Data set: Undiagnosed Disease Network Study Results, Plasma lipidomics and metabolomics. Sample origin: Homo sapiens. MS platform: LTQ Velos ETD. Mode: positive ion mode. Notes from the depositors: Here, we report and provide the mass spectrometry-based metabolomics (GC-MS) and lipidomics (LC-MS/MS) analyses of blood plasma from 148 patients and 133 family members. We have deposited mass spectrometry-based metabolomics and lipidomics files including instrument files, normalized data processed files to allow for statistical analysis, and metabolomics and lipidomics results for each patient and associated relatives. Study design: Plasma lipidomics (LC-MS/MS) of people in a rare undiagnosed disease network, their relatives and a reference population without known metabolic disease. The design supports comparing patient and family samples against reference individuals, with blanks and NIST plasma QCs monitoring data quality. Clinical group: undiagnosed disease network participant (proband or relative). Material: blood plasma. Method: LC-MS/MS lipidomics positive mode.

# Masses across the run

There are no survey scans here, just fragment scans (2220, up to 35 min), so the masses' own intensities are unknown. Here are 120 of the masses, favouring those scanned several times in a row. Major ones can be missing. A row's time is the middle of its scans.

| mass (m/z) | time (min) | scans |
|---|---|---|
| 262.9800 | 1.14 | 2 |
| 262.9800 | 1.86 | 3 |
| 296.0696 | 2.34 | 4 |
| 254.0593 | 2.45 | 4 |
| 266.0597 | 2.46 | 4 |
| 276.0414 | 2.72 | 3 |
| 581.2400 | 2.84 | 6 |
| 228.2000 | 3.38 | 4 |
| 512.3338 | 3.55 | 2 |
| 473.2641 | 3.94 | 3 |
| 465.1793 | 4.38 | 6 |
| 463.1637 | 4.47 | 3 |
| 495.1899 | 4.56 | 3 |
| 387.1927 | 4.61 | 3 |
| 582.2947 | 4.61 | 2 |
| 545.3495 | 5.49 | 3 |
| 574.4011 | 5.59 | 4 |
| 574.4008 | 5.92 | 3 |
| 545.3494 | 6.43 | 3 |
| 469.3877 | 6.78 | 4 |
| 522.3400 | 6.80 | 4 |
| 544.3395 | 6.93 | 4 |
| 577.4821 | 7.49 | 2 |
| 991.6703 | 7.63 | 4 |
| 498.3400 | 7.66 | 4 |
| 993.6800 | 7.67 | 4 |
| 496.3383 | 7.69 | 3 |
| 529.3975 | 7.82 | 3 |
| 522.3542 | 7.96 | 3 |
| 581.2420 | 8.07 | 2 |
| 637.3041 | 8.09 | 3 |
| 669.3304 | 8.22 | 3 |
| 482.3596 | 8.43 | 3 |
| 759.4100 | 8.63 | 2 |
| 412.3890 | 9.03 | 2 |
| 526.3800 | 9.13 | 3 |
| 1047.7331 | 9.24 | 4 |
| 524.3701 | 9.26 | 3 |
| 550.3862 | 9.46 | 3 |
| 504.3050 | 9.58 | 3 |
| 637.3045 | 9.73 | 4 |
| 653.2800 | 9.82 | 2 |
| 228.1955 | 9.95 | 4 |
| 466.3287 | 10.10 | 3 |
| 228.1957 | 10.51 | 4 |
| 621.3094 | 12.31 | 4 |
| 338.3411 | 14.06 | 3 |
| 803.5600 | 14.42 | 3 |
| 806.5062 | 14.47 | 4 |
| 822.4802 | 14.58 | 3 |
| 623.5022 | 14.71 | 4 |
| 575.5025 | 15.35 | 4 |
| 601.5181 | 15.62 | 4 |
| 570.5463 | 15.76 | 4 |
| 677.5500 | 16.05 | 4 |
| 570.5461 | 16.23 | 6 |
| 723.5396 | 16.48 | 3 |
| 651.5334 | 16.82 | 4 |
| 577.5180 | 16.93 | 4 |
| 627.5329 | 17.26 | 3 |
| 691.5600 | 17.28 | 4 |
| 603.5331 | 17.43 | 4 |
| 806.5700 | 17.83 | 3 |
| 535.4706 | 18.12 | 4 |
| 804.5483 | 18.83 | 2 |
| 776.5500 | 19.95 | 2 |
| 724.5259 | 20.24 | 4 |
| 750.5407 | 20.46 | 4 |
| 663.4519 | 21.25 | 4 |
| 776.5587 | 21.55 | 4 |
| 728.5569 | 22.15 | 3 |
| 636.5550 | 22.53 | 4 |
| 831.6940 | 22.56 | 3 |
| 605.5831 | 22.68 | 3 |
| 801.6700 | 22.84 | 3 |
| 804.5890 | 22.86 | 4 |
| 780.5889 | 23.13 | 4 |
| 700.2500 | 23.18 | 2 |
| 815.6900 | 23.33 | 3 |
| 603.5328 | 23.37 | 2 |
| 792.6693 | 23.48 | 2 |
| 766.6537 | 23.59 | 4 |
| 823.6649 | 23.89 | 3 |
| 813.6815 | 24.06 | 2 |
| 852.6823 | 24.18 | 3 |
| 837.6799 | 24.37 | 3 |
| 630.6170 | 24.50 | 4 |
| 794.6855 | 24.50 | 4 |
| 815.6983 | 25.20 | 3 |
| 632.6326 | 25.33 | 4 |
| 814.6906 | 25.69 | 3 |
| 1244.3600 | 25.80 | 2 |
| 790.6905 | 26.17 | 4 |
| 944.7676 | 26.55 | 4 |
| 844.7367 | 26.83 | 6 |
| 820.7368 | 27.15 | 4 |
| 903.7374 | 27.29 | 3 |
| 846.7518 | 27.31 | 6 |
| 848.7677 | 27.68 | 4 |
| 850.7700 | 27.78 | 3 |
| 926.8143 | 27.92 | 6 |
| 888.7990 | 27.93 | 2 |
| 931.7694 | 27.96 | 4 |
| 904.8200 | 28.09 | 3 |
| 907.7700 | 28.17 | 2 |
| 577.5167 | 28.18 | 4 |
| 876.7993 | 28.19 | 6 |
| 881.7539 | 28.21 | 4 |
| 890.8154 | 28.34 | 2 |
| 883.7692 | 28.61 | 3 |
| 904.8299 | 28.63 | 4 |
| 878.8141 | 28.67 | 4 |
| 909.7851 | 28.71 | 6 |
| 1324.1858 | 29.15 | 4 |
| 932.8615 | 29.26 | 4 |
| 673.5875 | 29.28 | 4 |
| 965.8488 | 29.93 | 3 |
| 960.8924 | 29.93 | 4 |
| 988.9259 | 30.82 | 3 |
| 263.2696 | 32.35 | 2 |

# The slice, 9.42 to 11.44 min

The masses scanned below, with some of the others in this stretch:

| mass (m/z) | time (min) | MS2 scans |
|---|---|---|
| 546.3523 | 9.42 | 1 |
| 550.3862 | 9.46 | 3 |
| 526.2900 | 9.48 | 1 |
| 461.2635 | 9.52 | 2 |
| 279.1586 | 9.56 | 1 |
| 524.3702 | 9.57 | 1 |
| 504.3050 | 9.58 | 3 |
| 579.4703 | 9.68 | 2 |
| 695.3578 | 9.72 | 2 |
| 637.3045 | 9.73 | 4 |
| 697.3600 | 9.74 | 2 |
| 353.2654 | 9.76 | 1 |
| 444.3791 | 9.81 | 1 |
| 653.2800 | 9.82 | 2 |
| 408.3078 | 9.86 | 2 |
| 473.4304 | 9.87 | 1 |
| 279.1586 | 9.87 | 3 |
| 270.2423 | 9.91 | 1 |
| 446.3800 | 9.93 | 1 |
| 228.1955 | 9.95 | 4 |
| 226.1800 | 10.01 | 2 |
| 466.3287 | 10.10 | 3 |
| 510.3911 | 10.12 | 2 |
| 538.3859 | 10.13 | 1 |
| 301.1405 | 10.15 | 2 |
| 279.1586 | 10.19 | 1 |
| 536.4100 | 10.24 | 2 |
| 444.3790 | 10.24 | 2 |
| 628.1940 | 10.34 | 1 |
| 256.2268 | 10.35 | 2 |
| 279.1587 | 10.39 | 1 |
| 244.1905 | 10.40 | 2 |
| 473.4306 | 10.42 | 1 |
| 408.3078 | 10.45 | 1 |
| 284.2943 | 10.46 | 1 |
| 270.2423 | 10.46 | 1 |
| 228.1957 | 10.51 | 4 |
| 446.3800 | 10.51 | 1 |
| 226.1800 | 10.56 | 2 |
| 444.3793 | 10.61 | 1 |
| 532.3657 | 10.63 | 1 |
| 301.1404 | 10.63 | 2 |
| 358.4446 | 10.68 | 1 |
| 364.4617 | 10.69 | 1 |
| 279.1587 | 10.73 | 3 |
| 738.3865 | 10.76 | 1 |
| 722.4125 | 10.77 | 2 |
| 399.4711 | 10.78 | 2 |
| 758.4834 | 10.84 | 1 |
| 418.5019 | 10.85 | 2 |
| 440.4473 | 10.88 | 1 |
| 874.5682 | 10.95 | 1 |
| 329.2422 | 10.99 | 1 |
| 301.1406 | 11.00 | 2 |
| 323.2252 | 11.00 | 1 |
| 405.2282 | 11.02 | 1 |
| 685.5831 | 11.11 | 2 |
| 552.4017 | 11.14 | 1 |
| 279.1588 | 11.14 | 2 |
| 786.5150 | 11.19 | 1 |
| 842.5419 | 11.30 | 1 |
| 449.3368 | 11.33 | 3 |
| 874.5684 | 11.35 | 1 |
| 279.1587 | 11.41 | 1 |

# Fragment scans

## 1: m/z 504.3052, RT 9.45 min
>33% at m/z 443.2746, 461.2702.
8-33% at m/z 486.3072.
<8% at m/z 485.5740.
Best ion formula, uncertain: C23H48NNaO7P+. This scan alone may not settle the call. Some main peaks are unassigned, so the spectrum may be mixed.

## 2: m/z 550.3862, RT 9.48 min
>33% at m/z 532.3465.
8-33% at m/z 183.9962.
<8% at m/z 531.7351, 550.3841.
The ion is C28H57NO7P+. This scan alone may not settle the call. Some main peaks are unassigned, so the spectrum may be mixed.

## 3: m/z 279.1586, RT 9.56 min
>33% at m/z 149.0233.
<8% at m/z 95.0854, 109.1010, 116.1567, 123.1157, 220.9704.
[M+H]+ of C16H22O4; a weak lead is Dibutyl phthalate, CCCCOC(=O)c1ccccc1C(=O)OCCCC or something close to it. Confidence 0.52. Class: Benzene and substituted derivatives.
Peaks:
95.0854 = C7H11+
109.1010 = C8H13+
149.0233 = C8H5O3+

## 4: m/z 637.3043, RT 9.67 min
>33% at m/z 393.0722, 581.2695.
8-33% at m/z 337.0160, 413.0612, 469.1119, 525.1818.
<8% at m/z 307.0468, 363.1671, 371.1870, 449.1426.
Best ion formula, uncertain: C33H51O8P2+. This scan alone may not settle the call.

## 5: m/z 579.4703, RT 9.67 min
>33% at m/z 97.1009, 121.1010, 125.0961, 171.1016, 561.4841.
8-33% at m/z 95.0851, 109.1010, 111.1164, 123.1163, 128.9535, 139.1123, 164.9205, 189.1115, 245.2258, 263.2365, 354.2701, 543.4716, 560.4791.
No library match. Candidate ion formulas, none certain: C34H63N2O5+, score 0.11. Small ions: 171.1016 C9H15O3+, 125.0961 C8H13O+, 123.1163 C9H15+, 121.1010 C9H13+, 111.1164 C8H15+, 109.1010 C8H13+, 97.1009 C7H13+, 95.0851 C7H11+.

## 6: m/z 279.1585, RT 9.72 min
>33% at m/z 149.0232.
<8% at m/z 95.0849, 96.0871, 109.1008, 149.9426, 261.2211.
[M+H]+ of C16H22O4; a weak lead is Dibutyl phthalate, CCCCOC(=O)c1ccccc1C(=O)OCCCC or something close to it. Confidence 0.52. Class: Benzene and substituted derivatives.
Peaks:
149.0232 = C8H5O3+

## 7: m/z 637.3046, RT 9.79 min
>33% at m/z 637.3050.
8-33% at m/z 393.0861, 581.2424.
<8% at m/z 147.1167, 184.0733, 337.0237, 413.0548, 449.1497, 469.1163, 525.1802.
Tentatively CC(C)(C)c1ccc(OP2(=O)OCC3(CO2)COP(=O)(Oc2ccc(C(C)(C)C)cc2C(C)(C)C)OC3)c(C(C)(C)C)c1 (C33H50O8P2, [M+H]+). This scan alone may not settle the call. Confidence 0.60.
Ranked candidates for C33H50O8P2 [M+H]+:
CC(C)(C)c1ccc(OP2(=O)OCC3(CO2)COP(=O)(Oc2ccc(C(C)(C)C)cc2C(C)(C)C)OC3)c(C(C)(C)C)c1, p=60%
other, p=40%
Peaks:
147.1167 = C11H15+
337.0237 = C11H15O8P2+
393.0861 = C15H23O8P2+
413.0548 = C17H19O8P2+
449.1497 = C19H31O8P2+
469.1163 = C21H27O8P2+
525.1802 = C25H35O8P2+
581.2424 = C29H43O8P2+ loss of C4H8
637.3050 = C33H51O8P2+ precursor

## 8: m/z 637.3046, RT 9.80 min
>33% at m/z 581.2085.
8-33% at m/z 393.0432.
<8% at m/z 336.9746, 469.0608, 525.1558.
Best ion formula, uncertain: C33H51O8P2+. This scan alone may not settle the call. Some main peaks are unassigned, so the spectrum may be mixed.

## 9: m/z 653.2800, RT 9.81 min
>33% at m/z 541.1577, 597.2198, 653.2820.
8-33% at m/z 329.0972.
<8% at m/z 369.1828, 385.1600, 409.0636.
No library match. Candidate ion formulas, none certain: C36H40F3N2O6+, score 0.30. Neutral losses: C4H8 to 597.2198.

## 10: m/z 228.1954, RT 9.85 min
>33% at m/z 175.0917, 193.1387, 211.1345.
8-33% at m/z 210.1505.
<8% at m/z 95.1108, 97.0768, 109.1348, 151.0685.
Best ion formula, uncertain: C13H26NO2+. This scan alone may not settle the call. Some main peaks are unassigned, so the spectrum may be mixed.

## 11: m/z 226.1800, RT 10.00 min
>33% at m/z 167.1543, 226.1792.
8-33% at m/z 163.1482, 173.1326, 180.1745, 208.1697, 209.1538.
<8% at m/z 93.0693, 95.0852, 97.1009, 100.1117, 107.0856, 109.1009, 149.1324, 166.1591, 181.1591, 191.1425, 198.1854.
The ion is C13H24NO2+. Confidence 1.00.
Peaks:
93.0693 = C7H9+
95.0852 = C7H11+
107.0856 = C8H11+
149.1324 = C11H17+ loss of C2H7NO2
163.1482 = C12H19+ loss of CH5NO2
166.1591 = C11H20N+ loss of C2H4O2
173.1326 = C13H17+ loss of 2 H2O + NH3
180.1745 = C12H22N+ loss of CH2O2
181.1591 = C12H21O+ loss of CH3NO
191.1425 = C13H19O+ loss of H2O + NH3
198.1854 = C12H24NO+ loss of CO
208.1697 = C13H22NO+ loss of H2O
209.1538 = C13H21O2+ loss of NH3
226.1792 = C13H24NO2+ precursor

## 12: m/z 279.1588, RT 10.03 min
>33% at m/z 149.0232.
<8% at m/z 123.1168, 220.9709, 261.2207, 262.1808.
Likely formula C16H22O4 ([M+H]+, ion C16H23O4+). Confidence 0.97. Class: Benzene and substituted derivatives.
Peaks:
149.0232 = C8H5O3+

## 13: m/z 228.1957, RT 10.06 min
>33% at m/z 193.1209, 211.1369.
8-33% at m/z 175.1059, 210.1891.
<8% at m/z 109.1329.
Best ion formula, uncertain: C13H26NO2+. This scan alone may not settle the call. Some main peaks are unassigned, so the spectrum may be mixed.

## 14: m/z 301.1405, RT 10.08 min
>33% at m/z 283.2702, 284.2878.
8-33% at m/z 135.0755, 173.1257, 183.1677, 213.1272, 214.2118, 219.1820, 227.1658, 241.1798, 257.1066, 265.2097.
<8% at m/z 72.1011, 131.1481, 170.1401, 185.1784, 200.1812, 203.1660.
Best ion formula, uncertain: C16H22NaO4+. This scan alone may not settle the call. Some main peaks are unassigned, so the spectrum may be mixed.

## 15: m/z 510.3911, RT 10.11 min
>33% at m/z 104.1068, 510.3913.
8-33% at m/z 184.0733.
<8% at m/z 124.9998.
Likely the lipid LPC O-18:0 (C26H56NO6P, [M+H]+). Confidence 0.75.
Peaks:
104.1068 = C5H14NO+
184.0733 = C5H15NO4P+
510.3913 = C26H57NO6P+ precursor

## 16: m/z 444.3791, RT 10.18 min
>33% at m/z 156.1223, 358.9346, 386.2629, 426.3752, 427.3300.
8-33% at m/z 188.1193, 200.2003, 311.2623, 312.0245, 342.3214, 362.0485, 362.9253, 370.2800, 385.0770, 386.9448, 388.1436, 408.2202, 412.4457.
Likely siloxane background ion. This scan alone may not settle the call. Confidence 0.93.

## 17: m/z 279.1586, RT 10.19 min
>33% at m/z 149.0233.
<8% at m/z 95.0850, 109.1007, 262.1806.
[M+H]+ of C16H22O4; a weak lead is Dibutyl phthalate, CCCCOC(=O)c1ccccc1C(=O)OCCCC or something close to it. Confidence 0.52. Class: Benzene and substituted derivatives.
Peaks:
149.0233 = C8H5O3+

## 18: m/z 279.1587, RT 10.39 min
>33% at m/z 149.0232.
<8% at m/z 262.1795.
Likely formula C16H22O4 ([M+H]+, ion C16H23O4+). Confidence 0.77. Class: Benzene and substituted derivatives.
Ranked candidates for C16H22O4 [M+H]+:
Dibutyl phthalate, CCCCOC(=O)c1ccccc1C(=O)OCCCC, p=27%
Diisobutyl phthalate, CC(C)COC(=O)c1ccccc1C(=O)OCC(C)C, p=7%
Octyl hydrogen phthalate, CCCCCCCCOC(=O)c1ccccc1C(=O)O, p=6%
other, p=60%
Peaks:
149.0232 = C8H5O3+

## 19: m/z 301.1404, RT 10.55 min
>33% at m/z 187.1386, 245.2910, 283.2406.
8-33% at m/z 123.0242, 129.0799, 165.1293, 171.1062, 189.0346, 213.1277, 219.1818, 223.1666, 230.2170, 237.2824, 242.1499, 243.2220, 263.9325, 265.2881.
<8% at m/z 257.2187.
The ion is C16H22NaO4+. Another ion of the same compound would help confirm this. Some main peaks are unassigned, so the spectrum may be mixed.

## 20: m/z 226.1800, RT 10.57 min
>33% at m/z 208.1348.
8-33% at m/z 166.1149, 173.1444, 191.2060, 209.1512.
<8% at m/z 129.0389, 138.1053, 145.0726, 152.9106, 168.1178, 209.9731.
The ion is C13H24NO2+. This scan alone may not settle the call. Some main peaks are unassigned, so the spectrum may be mixed.

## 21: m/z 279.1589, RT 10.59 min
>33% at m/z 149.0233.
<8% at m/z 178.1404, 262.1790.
Likely formula C16H22O4 ([M+H]+, ion C16H23O4+). Confidence 0.74. Class: Benzene and substituted derivatives.
Ranked candidates for C16H22O4 [M+H]+:
Dibutyl phthalate, CCCCOC(=O)c1ccccc1C(=O)OCCCC, p=29%
Diisobutyl phthalate, CC(C)COC(=O)c1ccccc1C(=O)OCC(C)C, p=7%
Octyl hydrogen phthalate, CCCCCCCCOC(=O)c1ccccc1C(=O)O, p=5%
MEHP, CCCCC(CC)COC(=O)c1ccccc1C(=O)O, p=5%
other, p=54%
Peaks:
149.0233 = C8H5O3+

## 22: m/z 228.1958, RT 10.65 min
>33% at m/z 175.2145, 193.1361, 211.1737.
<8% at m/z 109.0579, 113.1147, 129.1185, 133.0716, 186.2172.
Best ion formula, uncertain: C13H26NO2+. Some main peaks are unassigned, so the spectrum may be mixed.

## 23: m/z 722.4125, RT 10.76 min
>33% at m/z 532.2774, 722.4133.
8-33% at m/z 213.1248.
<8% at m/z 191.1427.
Tentatively Antioxidant TH-1790, Cc1cc(C(C)(C)C)c(O)c(C)c1Cn1c(=O)n(Cc2c(C)cc(C(C)(C)C)c(O)c2C)c(=O)n(Cc2c(C)cc(C(C)(C)C)c(O)c2C)c1=O (C42H57N3O6, [M+Na]+). Confidence 0.57. Class: Benzene and substituted derivatives.
Ranked candidates for C42H57N3O6 [M+Na]+:
Antioxidant TH-1790, Cc1cc(C(C)(C)C)c(O)c(C)c1Cn1c(=O)n(Cc2c(C)cc(C(C)(C)C)c(O)c2C)c(=O)n(Cc2c(C)cc(C(C)(C)C)c(O)c2C)c1=O, p=57%
CCc1cc(Cn2c(=O)n(Cc3cc(CC)c(O)c(C(C)(C)C)c3)c(=O)n(Cc3cc(CC)c(O)c(C(C)(C)C)c3)c2=O)cc(C(C)(C)C)c1O, p=4%
CC(C)c1cc(Cn2c(=O)n(Cc3cc(C(C)C)c(O)c(C(C)C)c3)c(=O)n(Cc3cc(C(C)C)c(O)c(C(C)C)c3)c2=O)cc(C(C)C)c1O, p=4%
other, p=35%
Peaks:
191.1427 = C13H19O+
213.1248 = C13H18NaO+
532.2774 = C29H39N3NaO5+
722.4133 = C42H57N3NaO6+ precursor

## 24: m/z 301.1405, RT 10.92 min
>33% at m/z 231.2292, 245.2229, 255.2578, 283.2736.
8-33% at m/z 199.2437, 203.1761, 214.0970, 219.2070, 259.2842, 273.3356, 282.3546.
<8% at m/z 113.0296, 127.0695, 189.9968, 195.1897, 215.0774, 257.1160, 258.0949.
Best ion formula, uncertain: C16H22NaO4+. This scan alone may not settle the call. Some main peaks are unassigned, so the spectrum may be mixed.

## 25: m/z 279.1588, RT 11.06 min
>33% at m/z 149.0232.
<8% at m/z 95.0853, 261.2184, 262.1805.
[M+H]+ of C16H22O4; a weak lead is Dibutyl phthalate, CCCCOC(=O)c1ccccc1C(=O)OCCCC or something close to it. Confidence 0.51. Class: Benzene and substituted derivatives.
Peaks:
149.0232 = C8H5O3+

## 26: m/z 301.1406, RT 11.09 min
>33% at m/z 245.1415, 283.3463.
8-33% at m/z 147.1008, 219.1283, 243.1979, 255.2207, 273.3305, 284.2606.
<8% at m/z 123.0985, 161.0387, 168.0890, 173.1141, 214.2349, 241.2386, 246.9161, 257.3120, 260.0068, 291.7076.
Best ion formula, uncertain: C16H22NaO4+. This scan alone may not settle the call. Some main peaks are unassigned, so the spectrum may be mixed.

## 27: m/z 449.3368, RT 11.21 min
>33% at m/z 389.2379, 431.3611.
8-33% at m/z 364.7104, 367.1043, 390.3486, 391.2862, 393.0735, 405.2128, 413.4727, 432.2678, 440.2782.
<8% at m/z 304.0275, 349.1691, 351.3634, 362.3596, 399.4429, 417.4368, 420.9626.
Best ion formula, uncertain: C26H45N2O4+. This scan alone may not settle the call. Some main peaks are unassigned, so the spectrum may be mixed.

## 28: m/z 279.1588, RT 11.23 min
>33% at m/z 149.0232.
Likely formula C16H22O4 ([M+H]+, ion C16H23O4+). Confidence 0.95. Class: Benzene and substituted derivatives.
Peaks:
149.0232 = C8H5O3+

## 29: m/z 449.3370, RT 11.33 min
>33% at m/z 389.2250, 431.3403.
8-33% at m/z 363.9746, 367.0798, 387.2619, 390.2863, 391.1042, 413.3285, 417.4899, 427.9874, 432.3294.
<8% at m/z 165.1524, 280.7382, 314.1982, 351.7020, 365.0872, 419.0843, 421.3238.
Best ion formula, uncertain: C26H45N2O4+. This scan alone may not settle the call. Some main peaks are unassigned, so the spectrum may be mixed.

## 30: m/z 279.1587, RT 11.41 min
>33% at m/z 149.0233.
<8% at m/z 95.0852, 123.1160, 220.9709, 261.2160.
[M+H]+ of C16H22O4; a weak lead is Dibutyl phthalate, CCCCOC(=O)c1ccccc1C(=O)OCCCC or something close to it. Confidence 0.51. Class: Benzene and substituted derivatives.
Peaks:
149.0233 = C8H5O3+

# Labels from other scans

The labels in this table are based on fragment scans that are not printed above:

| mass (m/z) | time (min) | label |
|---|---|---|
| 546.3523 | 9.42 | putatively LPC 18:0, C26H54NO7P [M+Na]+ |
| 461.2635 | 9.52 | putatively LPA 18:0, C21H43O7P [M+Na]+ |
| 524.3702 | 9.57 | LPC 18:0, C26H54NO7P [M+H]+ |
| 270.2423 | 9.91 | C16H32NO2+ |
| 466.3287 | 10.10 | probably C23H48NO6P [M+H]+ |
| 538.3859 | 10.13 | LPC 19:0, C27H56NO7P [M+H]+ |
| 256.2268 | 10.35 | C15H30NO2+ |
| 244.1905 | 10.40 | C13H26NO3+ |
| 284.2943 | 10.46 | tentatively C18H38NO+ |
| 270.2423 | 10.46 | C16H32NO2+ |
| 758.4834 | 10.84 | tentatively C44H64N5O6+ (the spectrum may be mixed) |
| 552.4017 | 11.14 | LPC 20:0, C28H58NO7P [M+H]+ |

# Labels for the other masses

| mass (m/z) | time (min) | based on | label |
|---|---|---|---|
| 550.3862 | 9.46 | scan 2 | probably C28H57NO7P+ (the spectrum may be mixed) |
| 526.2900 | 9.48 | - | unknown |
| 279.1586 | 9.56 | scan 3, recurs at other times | tentatively Dibutyl phthalate or an isomer, C16H22O4 [M+H]+, usually a lab contaminant (perhaps background, or a peak's tail) |
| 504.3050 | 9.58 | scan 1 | tentatively C23H48NNaO7P+ (the spectrum may be mixed) |
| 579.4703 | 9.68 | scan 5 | unknown |
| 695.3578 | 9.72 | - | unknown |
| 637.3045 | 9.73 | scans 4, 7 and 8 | tentatively CC(C)(C)c1ccc(OP2(=O)OCC3(CO2)COP(=O)(Oc2ccc(C(C)(C)C)cc2C(C)(C)C)OC3)c(C(C)(C)C)c1, C33H50O8P2 [M+H]+, usually a lab contaminant |
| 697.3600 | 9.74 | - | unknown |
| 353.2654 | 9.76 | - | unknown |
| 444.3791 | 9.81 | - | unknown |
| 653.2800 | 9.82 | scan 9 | unknown |
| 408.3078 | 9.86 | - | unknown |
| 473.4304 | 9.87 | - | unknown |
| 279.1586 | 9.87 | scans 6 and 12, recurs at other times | tentatively Dibutyl phthalate or an isomer, C16H22O4 [M+H]+, usually a lab contaminant (perhaps background, or a peak's tail) |
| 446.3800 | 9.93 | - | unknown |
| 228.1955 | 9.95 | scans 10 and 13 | tentatively C13H26NO2+ (the spectrum may be mixed) |
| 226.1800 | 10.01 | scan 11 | C13H24NO2+ |
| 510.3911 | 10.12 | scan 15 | likely LPC O-18:0, C26H56NO6P [M+H]+ |
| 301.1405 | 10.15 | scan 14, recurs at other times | tentatively C16H22NaO4+ (the spectrum may be mixed) (perhaps background, or a peak's tail) |
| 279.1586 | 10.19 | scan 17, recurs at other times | tentatively Dibutyl phthalate or an isomer, C16H22O4 [M+H]+, usually a lab contaminant (perhaps background, or a peak's tail) |
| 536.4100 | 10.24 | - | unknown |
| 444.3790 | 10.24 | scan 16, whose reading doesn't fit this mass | unknown |
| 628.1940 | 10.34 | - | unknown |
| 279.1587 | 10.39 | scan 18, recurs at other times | probably C16H22O4 [M+H]+ (perhaps background, or a peak's tail) |
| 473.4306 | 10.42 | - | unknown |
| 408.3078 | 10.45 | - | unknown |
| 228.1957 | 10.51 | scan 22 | tentatively C13H26NO2+ (the spectrum may be mixed) |
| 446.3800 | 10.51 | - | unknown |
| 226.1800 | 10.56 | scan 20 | probably C13H24NO2+ (the spectrum may be mixed) |
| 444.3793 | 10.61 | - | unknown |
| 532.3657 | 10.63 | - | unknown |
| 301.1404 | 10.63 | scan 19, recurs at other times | probably C16H22NaO4+ (the spectrum may be mixed) (perhaps background, or a peak's tail) |
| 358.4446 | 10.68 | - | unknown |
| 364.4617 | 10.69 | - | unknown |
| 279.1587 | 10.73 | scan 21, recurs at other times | probably C16H22O4 [M+H]+ (perhaps background, or a peak's tail) |
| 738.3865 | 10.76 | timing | probably [M+K]+ of the molecule that gives 722.4125 (tentatively Antioxidant TH-1790), usually a lab contaminant |
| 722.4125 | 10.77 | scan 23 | tentatively Antioxidant TH-1790, C42H57N3O6 [M+Na]+, usually a lab contaminant |
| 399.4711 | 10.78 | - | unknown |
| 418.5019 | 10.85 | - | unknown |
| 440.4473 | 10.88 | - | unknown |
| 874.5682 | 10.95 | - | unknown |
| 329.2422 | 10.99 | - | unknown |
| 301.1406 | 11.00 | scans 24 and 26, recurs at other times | tentatively C16H22NaO4+ (the spectrum may be mixed) (perhaps background, or a peak's tail) |
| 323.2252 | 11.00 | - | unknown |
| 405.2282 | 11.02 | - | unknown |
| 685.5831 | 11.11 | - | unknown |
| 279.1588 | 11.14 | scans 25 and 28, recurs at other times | tentatively Dibutyl phthalate or an isomer, C16H22O4 [M+H]+, usually a lab contaminant (perhaps background, or a peak's tail) |
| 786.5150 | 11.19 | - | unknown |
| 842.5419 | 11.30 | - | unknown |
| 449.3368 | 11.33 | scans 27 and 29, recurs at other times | tentatively C26H45N2O4+ (the spectrum may be mixed) (perhaps background, or a peak's tail) |
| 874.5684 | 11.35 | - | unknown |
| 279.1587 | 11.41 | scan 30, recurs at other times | tentatively Dibutyl phthalate or an isomer, C16H22O4 [M+H]+, usually a lab contaminant (perhaps background, or a peak's tail) |

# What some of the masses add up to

- At 10.77 min, 2 masses probably come from one molecule, tentatively Antioxidant TH-1790 (C42H57N3O6), usually a lab contaminant: 722.4125 [M+Na]+ and 738.3865 [M+K]+.